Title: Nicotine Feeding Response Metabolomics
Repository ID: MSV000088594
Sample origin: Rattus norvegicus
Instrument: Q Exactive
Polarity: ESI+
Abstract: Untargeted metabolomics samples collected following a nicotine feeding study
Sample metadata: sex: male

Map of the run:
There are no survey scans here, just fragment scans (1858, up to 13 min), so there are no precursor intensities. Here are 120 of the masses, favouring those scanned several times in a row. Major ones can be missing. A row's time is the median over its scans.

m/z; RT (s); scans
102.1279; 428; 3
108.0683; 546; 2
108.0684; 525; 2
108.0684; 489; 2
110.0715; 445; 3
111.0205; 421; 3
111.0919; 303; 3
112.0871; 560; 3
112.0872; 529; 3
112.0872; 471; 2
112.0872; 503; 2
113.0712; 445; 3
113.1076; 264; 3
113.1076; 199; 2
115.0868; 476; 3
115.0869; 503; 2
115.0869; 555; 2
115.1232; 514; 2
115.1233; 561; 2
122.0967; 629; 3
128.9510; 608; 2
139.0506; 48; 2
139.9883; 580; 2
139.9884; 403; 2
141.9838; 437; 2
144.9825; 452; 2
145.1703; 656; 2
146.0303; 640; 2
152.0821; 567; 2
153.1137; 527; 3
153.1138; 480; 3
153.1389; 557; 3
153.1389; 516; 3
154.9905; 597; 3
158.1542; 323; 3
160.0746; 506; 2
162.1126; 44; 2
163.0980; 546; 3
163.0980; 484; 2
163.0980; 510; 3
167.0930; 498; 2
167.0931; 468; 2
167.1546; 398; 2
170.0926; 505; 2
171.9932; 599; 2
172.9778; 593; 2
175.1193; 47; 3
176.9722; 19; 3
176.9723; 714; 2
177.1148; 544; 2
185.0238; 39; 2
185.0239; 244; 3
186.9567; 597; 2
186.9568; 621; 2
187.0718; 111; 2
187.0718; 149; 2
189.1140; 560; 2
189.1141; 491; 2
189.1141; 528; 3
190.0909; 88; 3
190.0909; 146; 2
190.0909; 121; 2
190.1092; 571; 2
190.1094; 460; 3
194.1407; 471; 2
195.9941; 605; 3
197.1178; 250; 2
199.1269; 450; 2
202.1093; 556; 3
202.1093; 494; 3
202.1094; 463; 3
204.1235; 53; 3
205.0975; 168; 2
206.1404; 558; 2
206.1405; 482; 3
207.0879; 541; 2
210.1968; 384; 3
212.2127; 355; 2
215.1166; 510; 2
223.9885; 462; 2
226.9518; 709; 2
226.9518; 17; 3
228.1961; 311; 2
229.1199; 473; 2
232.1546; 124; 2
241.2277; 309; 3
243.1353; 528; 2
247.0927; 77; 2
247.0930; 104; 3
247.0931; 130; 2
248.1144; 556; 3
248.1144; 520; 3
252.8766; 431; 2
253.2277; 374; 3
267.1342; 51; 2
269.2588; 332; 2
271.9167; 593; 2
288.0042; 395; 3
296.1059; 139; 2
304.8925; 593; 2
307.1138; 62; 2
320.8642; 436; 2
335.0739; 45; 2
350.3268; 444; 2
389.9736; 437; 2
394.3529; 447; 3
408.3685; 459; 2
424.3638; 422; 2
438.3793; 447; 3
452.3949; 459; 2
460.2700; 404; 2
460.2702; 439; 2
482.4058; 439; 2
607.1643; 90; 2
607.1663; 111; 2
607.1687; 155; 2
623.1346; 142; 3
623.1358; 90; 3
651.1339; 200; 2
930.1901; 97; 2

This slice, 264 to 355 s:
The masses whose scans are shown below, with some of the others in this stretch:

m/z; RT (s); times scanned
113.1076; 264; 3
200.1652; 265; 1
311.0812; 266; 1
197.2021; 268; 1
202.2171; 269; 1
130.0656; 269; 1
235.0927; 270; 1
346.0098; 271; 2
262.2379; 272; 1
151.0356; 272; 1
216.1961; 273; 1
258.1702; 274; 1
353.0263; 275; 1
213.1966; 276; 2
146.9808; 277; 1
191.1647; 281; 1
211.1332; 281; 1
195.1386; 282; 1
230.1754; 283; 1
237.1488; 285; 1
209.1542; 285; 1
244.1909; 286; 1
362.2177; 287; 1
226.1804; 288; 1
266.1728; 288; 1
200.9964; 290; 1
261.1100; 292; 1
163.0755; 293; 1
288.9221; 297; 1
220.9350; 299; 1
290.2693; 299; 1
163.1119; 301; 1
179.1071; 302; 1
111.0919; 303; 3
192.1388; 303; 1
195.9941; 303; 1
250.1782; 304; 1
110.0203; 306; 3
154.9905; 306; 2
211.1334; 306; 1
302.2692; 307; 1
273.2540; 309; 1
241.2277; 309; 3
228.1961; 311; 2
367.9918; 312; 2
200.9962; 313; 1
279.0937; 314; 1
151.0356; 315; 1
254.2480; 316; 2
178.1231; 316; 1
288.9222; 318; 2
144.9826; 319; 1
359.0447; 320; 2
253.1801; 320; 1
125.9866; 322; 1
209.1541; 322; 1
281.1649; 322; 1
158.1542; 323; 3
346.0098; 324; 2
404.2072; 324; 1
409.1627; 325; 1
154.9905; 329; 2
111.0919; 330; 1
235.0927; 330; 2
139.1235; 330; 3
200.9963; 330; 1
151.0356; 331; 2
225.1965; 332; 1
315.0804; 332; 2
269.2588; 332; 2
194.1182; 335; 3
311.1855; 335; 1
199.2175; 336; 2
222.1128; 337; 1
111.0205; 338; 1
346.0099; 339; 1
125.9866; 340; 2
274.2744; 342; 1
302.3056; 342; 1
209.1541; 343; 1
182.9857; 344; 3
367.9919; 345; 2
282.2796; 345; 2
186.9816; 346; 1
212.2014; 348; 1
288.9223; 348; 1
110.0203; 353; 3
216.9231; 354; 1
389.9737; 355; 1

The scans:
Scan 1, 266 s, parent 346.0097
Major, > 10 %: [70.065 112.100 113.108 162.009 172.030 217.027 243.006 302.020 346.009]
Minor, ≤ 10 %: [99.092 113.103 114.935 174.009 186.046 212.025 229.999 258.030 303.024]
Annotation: Precursor loses CO2 to 302.020. Low-mass fragments fit 113.108 C6H13N2+, 99.092 C5H11N2+, 70.065 C4H8N+.

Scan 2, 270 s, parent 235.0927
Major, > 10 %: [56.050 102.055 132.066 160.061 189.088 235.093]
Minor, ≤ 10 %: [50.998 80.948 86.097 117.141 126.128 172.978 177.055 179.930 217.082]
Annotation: [M+H]+ of C8H14N2O6; best candidate, uncertain: Ethylenediaminetriacetic acid, O=C(O)CNCCN(CC(=O)O)CC(=O)O. Estimated probability 0.70. Likely class: Carboxylic acids and derivatives.
Chance of each structure for C8H14N2O6 [M+H]+:
  Ethylenediaminetriacetic acid, O=C(O)CNCCN(CC(=O)O)CC(=O)O: 70%
  not listed: 30%
Assigned peaks:
  56.050 = C3H6N+
  86.097 = C5H12N+
  102.055 = C4H8NO2+
  132.066 = C5H10NO3+
  160.061 = C6H10NO4+
  189.088 = C7H13N2O4+
  217.082 = C8H13N2O5+
  235.093 = precursor

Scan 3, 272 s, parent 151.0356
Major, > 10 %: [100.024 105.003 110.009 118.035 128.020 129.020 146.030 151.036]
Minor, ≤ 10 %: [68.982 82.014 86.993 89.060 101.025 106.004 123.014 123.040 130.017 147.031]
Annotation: Likely magnesium adduct ion: MgC5H7N2O2+. Estimated probability 0.79.

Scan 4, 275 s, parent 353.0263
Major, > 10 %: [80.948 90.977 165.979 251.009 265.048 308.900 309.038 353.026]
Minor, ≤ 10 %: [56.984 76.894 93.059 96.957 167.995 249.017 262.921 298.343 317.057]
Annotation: Reads as inorganic or metal-containing ion. Estimated probability 0.80.

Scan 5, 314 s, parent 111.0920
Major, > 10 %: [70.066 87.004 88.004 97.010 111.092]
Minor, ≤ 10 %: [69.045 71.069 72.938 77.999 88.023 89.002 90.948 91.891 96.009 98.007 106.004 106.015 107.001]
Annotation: Tentative composition C6H11N2+. This spectrum alone may not be enough to confirm it.

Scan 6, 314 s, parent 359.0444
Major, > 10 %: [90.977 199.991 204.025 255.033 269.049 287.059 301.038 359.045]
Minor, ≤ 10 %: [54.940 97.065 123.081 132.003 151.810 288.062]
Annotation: Low-mass fragments fit 123.081 C8H11O+, 97.065 C6H9O+.

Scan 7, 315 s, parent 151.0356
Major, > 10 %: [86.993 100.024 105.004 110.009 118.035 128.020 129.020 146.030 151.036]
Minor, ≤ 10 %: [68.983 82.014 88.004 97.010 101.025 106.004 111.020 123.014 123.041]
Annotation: Likely magnesium adduct ion: MgC5H7N2O2+. Estimated probability 0.79.

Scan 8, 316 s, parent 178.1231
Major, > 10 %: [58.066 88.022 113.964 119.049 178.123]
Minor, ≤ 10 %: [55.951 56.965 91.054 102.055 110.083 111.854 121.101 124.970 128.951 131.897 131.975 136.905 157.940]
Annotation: Ion C11H16NO+, likely [M+H]+ of C11H15NO; structure open.

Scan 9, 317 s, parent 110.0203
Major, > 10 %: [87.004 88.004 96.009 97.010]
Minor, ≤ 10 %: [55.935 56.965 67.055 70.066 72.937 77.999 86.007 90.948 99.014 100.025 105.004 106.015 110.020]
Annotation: Reads as inorganic or metal-containing ion. This scan alone may not settle the call. Estimated probability 0.89.

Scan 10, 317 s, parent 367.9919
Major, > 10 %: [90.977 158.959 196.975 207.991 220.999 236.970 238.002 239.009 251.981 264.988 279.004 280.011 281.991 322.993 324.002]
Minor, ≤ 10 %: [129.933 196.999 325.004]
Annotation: Reads as metal adduct ion. Estimated probability 0.78.

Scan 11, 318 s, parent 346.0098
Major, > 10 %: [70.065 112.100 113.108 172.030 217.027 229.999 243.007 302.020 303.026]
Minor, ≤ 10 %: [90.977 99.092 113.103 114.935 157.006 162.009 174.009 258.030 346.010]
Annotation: Precursor loses CO2 to 302.020. Low-mass fragments fit 113.108 C6H13N2+, 99.092 C5H11N2+, 70.065 C4H8N+.

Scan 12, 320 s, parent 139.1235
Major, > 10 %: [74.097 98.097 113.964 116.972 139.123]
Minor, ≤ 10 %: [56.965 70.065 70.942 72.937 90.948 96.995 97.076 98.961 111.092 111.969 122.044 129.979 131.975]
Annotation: Tentative composition C8H15N2+. This spectrum alone may not be enough to confirm it.

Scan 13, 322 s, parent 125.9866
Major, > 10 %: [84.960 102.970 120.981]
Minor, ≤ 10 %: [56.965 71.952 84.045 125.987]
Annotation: Likely calcium adduct ion: CaC3H4NO2+. Estimated probability 0.65.

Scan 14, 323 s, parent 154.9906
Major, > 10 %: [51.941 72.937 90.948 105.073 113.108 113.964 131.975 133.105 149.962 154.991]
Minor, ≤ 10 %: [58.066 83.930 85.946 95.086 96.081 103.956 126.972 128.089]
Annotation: Likely iron adduct ion: FeC4H7N2O+. Estimated probability 0.95.

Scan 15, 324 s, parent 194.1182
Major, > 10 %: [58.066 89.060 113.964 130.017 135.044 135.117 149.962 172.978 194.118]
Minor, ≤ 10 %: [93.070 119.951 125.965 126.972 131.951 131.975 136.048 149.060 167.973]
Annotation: Tentative composition C11H16NO2+. Estimated probability 0.62.
Chance of each structure:
  (3-carboxyphenyl)methyl-trimethylazanium, C[N+](C)(C)Cc1cccc(C(=O)O)c1 as [M]+: 34%
  (4-carboxyphenyl)methyl-trimethylazanium, C[N+](C)(C)Cc1ccc(C(=O)O)cc1 as [M]+: 12%
  1,3-Benzodioxolylbutanamine, CCC(N)Cc1ccc2c(c1)OCO2 as [M+H]+: 5%
  not listed: 49%
Assigned peaks:
  58.066 = C3H8N+
  93.070 = C7H9+
  135.044 = C8H7O2+
  135.117 = C10H15+
  149.060 = C9H9O2+
  194.118 = precursor

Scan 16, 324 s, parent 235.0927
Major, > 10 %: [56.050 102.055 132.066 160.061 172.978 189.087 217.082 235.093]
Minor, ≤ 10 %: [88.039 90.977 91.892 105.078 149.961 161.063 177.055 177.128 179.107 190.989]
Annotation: [M+H]+ of C8H14N2O6; best candidate, uncertain: Ethylenediaminetriacetic acid, O=C(O)CNCCN(CC(=O)O)CC(=O)O. Estimated probability 0.69. Likely class: Carboxylic acids and derivatives.
Chance of each structure for C8H14N2O6 [M+H]+:
  Ethylenediaminetriacetic acid, O=C(O)CNCCN(CC(=O)O)CC(=O)O: 69%
  not listed: 31%
Assigned peaks:
  56.050 = C3H6N+
  102.055 = C4H8NO2+
  132.066 = C5H10NO3+
  160.061 = C6H10NO4+
  189.087 = C7H13N2O4+
  217.082 = C8H13N2O5+
  235.093 = precursor

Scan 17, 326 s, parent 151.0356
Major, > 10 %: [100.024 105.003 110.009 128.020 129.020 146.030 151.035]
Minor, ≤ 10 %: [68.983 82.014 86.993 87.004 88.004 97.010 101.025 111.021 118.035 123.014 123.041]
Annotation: Likely magnesium adduct ion: MgC5H7N2O2+. Estimated probability 0.79.

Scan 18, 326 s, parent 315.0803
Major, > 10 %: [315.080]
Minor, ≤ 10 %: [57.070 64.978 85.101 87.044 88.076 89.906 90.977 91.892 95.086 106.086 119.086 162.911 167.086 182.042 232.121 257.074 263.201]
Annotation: Likely EDTA, O=C(O)CN(CCN(CC(=O)O)CC(=O)O)CC(=O)O (C10H16N2O8, [M+Na]+). Estimated probability 0.71.
Chance of each structure for C10H16N2O8 [M+Na]+:
  EDTA, O=C(O)CN(CCN(CC(=O)O)CC(=O)O)CC(=O)O: 71%
  not listed: 29%
Assigned peaks:
  57.070 = C4H9+
  85.101 = C6H13+
  87.044 = C4H7O2+
  88.076 = C4H10NO+
  95.086 = C7H11+
  106.086 = C4H12NO2+
  119.086 = C9H11+
  182.042 = C6H9NNaO4+
  257.074 = C8H14N2NaO6+
  315.080 = precursor

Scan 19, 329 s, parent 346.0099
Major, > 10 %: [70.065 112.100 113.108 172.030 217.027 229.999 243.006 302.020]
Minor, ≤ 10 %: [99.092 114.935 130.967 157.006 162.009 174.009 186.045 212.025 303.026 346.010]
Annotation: Precursor loses CO2 to 302.020. Low-mass fragments fit 113.108 C6H13N2+, 99.092 C5H11N2+, 70.065 C4H8N+.

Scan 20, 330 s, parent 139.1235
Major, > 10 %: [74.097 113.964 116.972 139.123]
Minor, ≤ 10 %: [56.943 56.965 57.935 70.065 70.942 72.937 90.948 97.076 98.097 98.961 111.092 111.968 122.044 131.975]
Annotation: Tentative composition C8H15N2+. This spectrum alone may not be enough to confirm it.

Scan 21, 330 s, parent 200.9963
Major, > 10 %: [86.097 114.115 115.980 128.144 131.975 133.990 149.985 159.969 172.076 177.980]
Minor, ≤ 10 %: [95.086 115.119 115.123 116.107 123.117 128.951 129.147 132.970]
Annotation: Reads as inorganic or metal-containing ion. This scan alone may not settle the call. Estimated probability 0.78.

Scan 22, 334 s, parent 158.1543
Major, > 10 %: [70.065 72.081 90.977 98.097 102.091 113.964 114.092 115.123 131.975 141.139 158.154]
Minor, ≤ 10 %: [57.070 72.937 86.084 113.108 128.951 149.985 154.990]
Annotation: Ion C9H20NO+, likely [M+H]+ of C9H19NO; structure open. Estimated probability 0.89.
Chance of each structure for C9H19NO [M+H]+:
  N-(2-methylpropyl)pentanamide, CCCCC(=O)NCC(C)C: 11%
  3-methyl-N-(2-methylpropyl)butanamide, CC(C)CNC(=O)CC(C)C: 8%
  N,N-dibutylformamide, CCCCN(C=O)CCCC: 4%
  not listed: 77%
Assigned peaks:
  57.070 = C4H9+
  70.065 = C4H8N+
  72.081 = C4H10N+
  98.097 = C6H12N+
  102.091 = C5H12NO+
  114.092 = C6H12NO+
  158.154 = precursor

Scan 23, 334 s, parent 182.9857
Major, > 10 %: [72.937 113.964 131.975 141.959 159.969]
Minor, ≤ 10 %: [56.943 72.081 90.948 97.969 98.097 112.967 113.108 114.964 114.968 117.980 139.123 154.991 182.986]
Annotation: Reads as inorganic or metal-containing ion. Estimated probability 0.80.

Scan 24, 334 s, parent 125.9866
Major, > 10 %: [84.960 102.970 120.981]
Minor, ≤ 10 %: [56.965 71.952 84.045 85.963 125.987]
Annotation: Likely calcium adduct ion: CaC3H4NO2+. Estimated probability 0.65.

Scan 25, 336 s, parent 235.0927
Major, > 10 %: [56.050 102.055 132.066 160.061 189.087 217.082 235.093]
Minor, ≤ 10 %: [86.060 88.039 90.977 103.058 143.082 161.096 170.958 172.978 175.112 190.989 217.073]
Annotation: [M+H]+ of C8H14N2O6; best candidate, uncertain: Ethylenediaminetriacetic acid, O=C(O)CNCCN(CC(=O)O)CC(=O)O. Estimated probability 0.70. Likely class: Carboxylic acids and derivatives.
Chance of each structure for C8H14N2O6 [M+H]+:
  Ethylenediaminetriacetic acid, O=C(O)CNCCN(CC(=O)O)CC(=O)O: 70%
  not listed: 30%
Assigned peaks:
  56.050 = C3H6N+
  102.055 = C4H8NO2+
  132.066 = C5H10NO3+
  160.061 = C6H10NO4+
  189.087 = C7H13N2O4+
  217.082 = C8H13N2O5+
  235.093 = precursor

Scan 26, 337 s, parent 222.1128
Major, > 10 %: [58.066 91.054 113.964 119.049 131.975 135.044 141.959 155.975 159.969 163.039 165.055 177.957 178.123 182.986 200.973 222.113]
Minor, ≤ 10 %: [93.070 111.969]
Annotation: Tentative composition C12H16NO3+.

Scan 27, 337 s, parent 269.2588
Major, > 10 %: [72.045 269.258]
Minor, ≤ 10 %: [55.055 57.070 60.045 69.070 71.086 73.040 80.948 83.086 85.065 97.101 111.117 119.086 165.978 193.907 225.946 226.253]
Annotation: Tentative composition C16H33N2O+. This scan alone may not settle the call. Estimated probability 0.89.
Assigned peaks:
  69.070 = C5H9+
  72.045 = C3H6NO+
  73.040 = C2H5N2O+
  83.086 = C6H11+
  97.101 = C7H13+
  226.253 = C15H32N+
  269.258 = precursor

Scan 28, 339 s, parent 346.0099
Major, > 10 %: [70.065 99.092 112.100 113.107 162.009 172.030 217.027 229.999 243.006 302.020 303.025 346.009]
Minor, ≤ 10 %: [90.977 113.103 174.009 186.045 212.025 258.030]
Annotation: Precursor loses CO2 to 302.020. Low-mass fragments fit 113.107 C6H13N2+, 99.092 C5H11N2+, 70.065 C4H8N+.

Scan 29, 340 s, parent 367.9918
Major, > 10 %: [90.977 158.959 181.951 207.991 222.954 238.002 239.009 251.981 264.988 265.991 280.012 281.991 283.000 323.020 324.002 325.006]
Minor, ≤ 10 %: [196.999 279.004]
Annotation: Reads as metal adduct ion. Estimated probability 0.78.

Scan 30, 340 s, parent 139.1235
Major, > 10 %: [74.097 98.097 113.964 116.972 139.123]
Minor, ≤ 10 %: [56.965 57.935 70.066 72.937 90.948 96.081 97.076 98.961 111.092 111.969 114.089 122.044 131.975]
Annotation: Tentative composition C8H15N2+. This spectrum alone may not be enough to confirm it.

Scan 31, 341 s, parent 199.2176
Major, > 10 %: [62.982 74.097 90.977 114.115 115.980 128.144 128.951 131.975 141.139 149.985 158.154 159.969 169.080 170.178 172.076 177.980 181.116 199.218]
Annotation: Low-mass fragments fit 141.139 C8H17N2+, 128.144 C8H18N+, 74.097 C4H12N+.

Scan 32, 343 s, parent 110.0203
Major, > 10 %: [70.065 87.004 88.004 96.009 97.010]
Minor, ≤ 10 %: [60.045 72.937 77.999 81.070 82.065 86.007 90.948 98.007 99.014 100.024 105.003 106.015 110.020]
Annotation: Reads as inorganic or metal-containing ion. Estimated probability 0.91.

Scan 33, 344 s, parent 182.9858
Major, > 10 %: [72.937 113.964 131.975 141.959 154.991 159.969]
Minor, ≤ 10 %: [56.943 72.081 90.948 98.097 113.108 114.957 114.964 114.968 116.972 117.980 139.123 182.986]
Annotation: Reads as inorganic or metal-containing ion. Estimated probability 0.80.

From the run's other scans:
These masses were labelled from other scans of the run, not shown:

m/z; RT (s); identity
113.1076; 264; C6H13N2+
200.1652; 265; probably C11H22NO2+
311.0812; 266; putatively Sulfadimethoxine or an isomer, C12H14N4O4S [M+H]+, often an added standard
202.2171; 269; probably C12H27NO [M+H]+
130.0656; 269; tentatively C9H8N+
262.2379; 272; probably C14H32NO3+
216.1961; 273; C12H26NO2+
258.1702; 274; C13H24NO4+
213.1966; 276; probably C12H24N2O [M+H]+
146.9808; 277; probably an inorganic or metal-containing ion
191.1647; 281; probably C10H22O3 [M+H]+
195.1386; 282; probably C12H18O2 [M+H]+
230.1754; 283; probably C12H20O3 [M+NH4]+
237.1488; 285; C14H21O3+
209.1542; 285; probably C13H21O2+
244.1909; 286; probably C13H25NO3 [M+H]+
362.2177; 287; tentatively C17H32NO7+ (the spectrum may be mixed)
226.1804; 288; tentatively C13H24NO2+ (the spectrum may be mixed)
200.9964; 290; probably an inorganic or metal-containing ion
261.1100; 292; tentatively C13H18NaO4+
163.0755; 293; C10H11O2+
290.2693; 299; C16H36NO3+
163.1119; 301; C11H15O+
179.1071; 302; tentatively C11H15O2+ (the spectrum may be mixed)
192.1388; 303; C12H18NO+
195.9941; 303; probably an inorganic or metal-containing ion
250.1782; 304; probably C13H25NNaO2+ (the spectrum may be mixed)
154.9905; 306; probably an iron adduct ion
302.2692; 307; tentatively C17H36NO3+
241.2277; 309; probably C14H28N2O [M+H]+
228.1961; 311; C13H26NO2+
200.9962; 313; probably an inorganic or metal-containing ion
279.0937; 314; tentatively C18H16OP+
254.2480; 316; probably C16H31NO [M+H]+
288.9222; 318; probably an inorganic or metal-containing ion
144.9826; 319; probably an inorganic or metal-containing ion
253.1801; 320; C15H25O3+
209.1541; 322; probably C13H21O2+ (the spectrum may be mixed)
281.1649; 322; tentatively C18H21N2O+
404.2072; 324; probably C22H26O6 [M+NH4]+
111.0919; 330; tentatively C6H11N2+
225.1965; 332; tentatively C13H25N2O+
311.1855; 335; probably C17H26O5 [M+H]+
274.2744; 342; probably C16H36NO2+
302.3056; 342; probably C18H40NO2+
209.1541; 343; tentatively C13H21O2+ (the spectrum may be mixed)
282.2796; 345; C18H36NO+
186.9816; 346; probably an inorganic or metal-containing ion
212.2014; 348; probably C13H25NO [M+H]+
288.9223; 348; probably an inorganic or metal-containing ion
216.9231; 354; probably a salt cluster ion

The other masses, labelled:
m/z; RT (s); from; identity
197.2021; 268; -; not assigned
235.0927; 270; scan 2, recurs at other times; tentatively Ethylenediaminetriacetic acid, C8H14N2O6 [M+H]+ (perhaps background, or a peak's tail)
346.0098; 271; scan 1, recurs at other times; not assigned (perhaps background, or a peak's tail)
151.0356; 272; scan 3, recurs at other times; probably a magnesium adduct ion (perhaps background, or a peak's tail)
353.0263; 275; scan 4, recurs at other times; probably an inorganic or metal-containing ion (perhaps background, or a peak's tail)
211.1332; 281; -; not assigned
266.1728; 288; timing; probably [M+Na]+ of the molecule that gives 244.1909 (C13H25NO3)
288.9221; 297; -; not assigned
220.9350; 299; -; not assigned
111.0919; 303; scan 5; tentatively C6H11N2+
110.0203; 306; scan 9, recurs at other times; probably an inorganic or metal-containing ion (perhaps background, or a peak's tail)
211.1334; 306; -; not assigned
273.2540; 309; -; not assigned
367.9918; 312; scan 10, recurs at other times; probably a metal adduct ion (perhaps background, or a peak's tail)
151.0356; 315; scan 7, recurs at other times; probably a magnesium adduct ion (perhaps background, or a peak's tail)
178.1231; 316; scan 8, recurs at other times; probably C11H15NO [M+H]+ (perhaps background, or a peak's tail)
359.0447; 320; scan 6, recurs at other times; not assigned (perhaps background, or a peak's tail)
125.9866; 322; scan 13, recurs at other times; probably a calcium adduct ion (perhaps background, or a peak's tail)
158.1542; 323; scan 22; probably C9H19NO [M+H]+
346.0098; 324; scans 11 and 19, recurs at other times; not assigned (perhaps background, or a peak's tail)
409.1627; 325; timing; probably [M+Na]+ of the molecule that gives 404.2072 (C22H26O6)
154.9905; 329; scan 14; probably an iron adduct ion
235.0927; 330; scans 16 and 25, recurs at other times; tentatively Ethylenediaminetriacetic acid, C8H14N2O6 [M+H]+ (perhaps background, or a peak's tail)
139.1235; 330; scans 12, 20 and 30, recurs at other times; tentatively C8H15N2+ (perhaps background, or a peak's tail)
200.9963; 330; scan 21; probably an inorganic or metal-containing ion
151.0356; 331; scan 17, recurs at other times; probably a magnesium adduct ion (perhaps background, or a peak's tail)
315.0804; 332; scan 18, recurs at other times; likely EDTA, C10H16N2O8 [M+Na]+, usually a lab contaminant (perhaps background, or a peak's tail)
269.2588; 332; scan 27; tentatively C16H33N2O+
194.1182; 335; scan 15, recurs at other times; tentatively C11H16NO2+ (perhaps background, or a peak's tail)
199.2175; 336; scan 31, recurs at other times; not assigned (perhaps background, or a peak's tail)
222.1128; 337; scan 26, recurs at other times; tentatively C12H16NO3+ (perhaps background, or a peak's tail)
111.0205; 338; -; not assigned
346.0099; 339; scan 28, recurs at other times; not assigned (perhaps background, or a peak's tail)
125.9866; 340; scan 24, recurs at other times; probably a calcium adduct ion (perhaps background, or a peak's tail)
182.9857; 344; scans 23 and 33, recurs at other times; probably an inorganic or metal-containing ion (perhaps background, or a peak's tail)
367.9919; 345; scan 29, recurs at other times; probably a metal adduct ion (perhaps background, or a peak's tail)
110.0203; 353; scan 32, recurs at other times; probably an inorganic or metal-containing ion (perhaps background, or a peak's tail)
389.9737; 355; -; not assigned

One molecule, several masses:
- At 286 s, 2 masses probably come from one molecule, C13H25NO3: 244.1909 [M+H]+ and 266.1728 [M+Na]+.
- At 324 s, 2 masses probably come from one molecule, C22H26O6: 404.2072 [M+NH4]+ and 409.1627 [M+Na]+.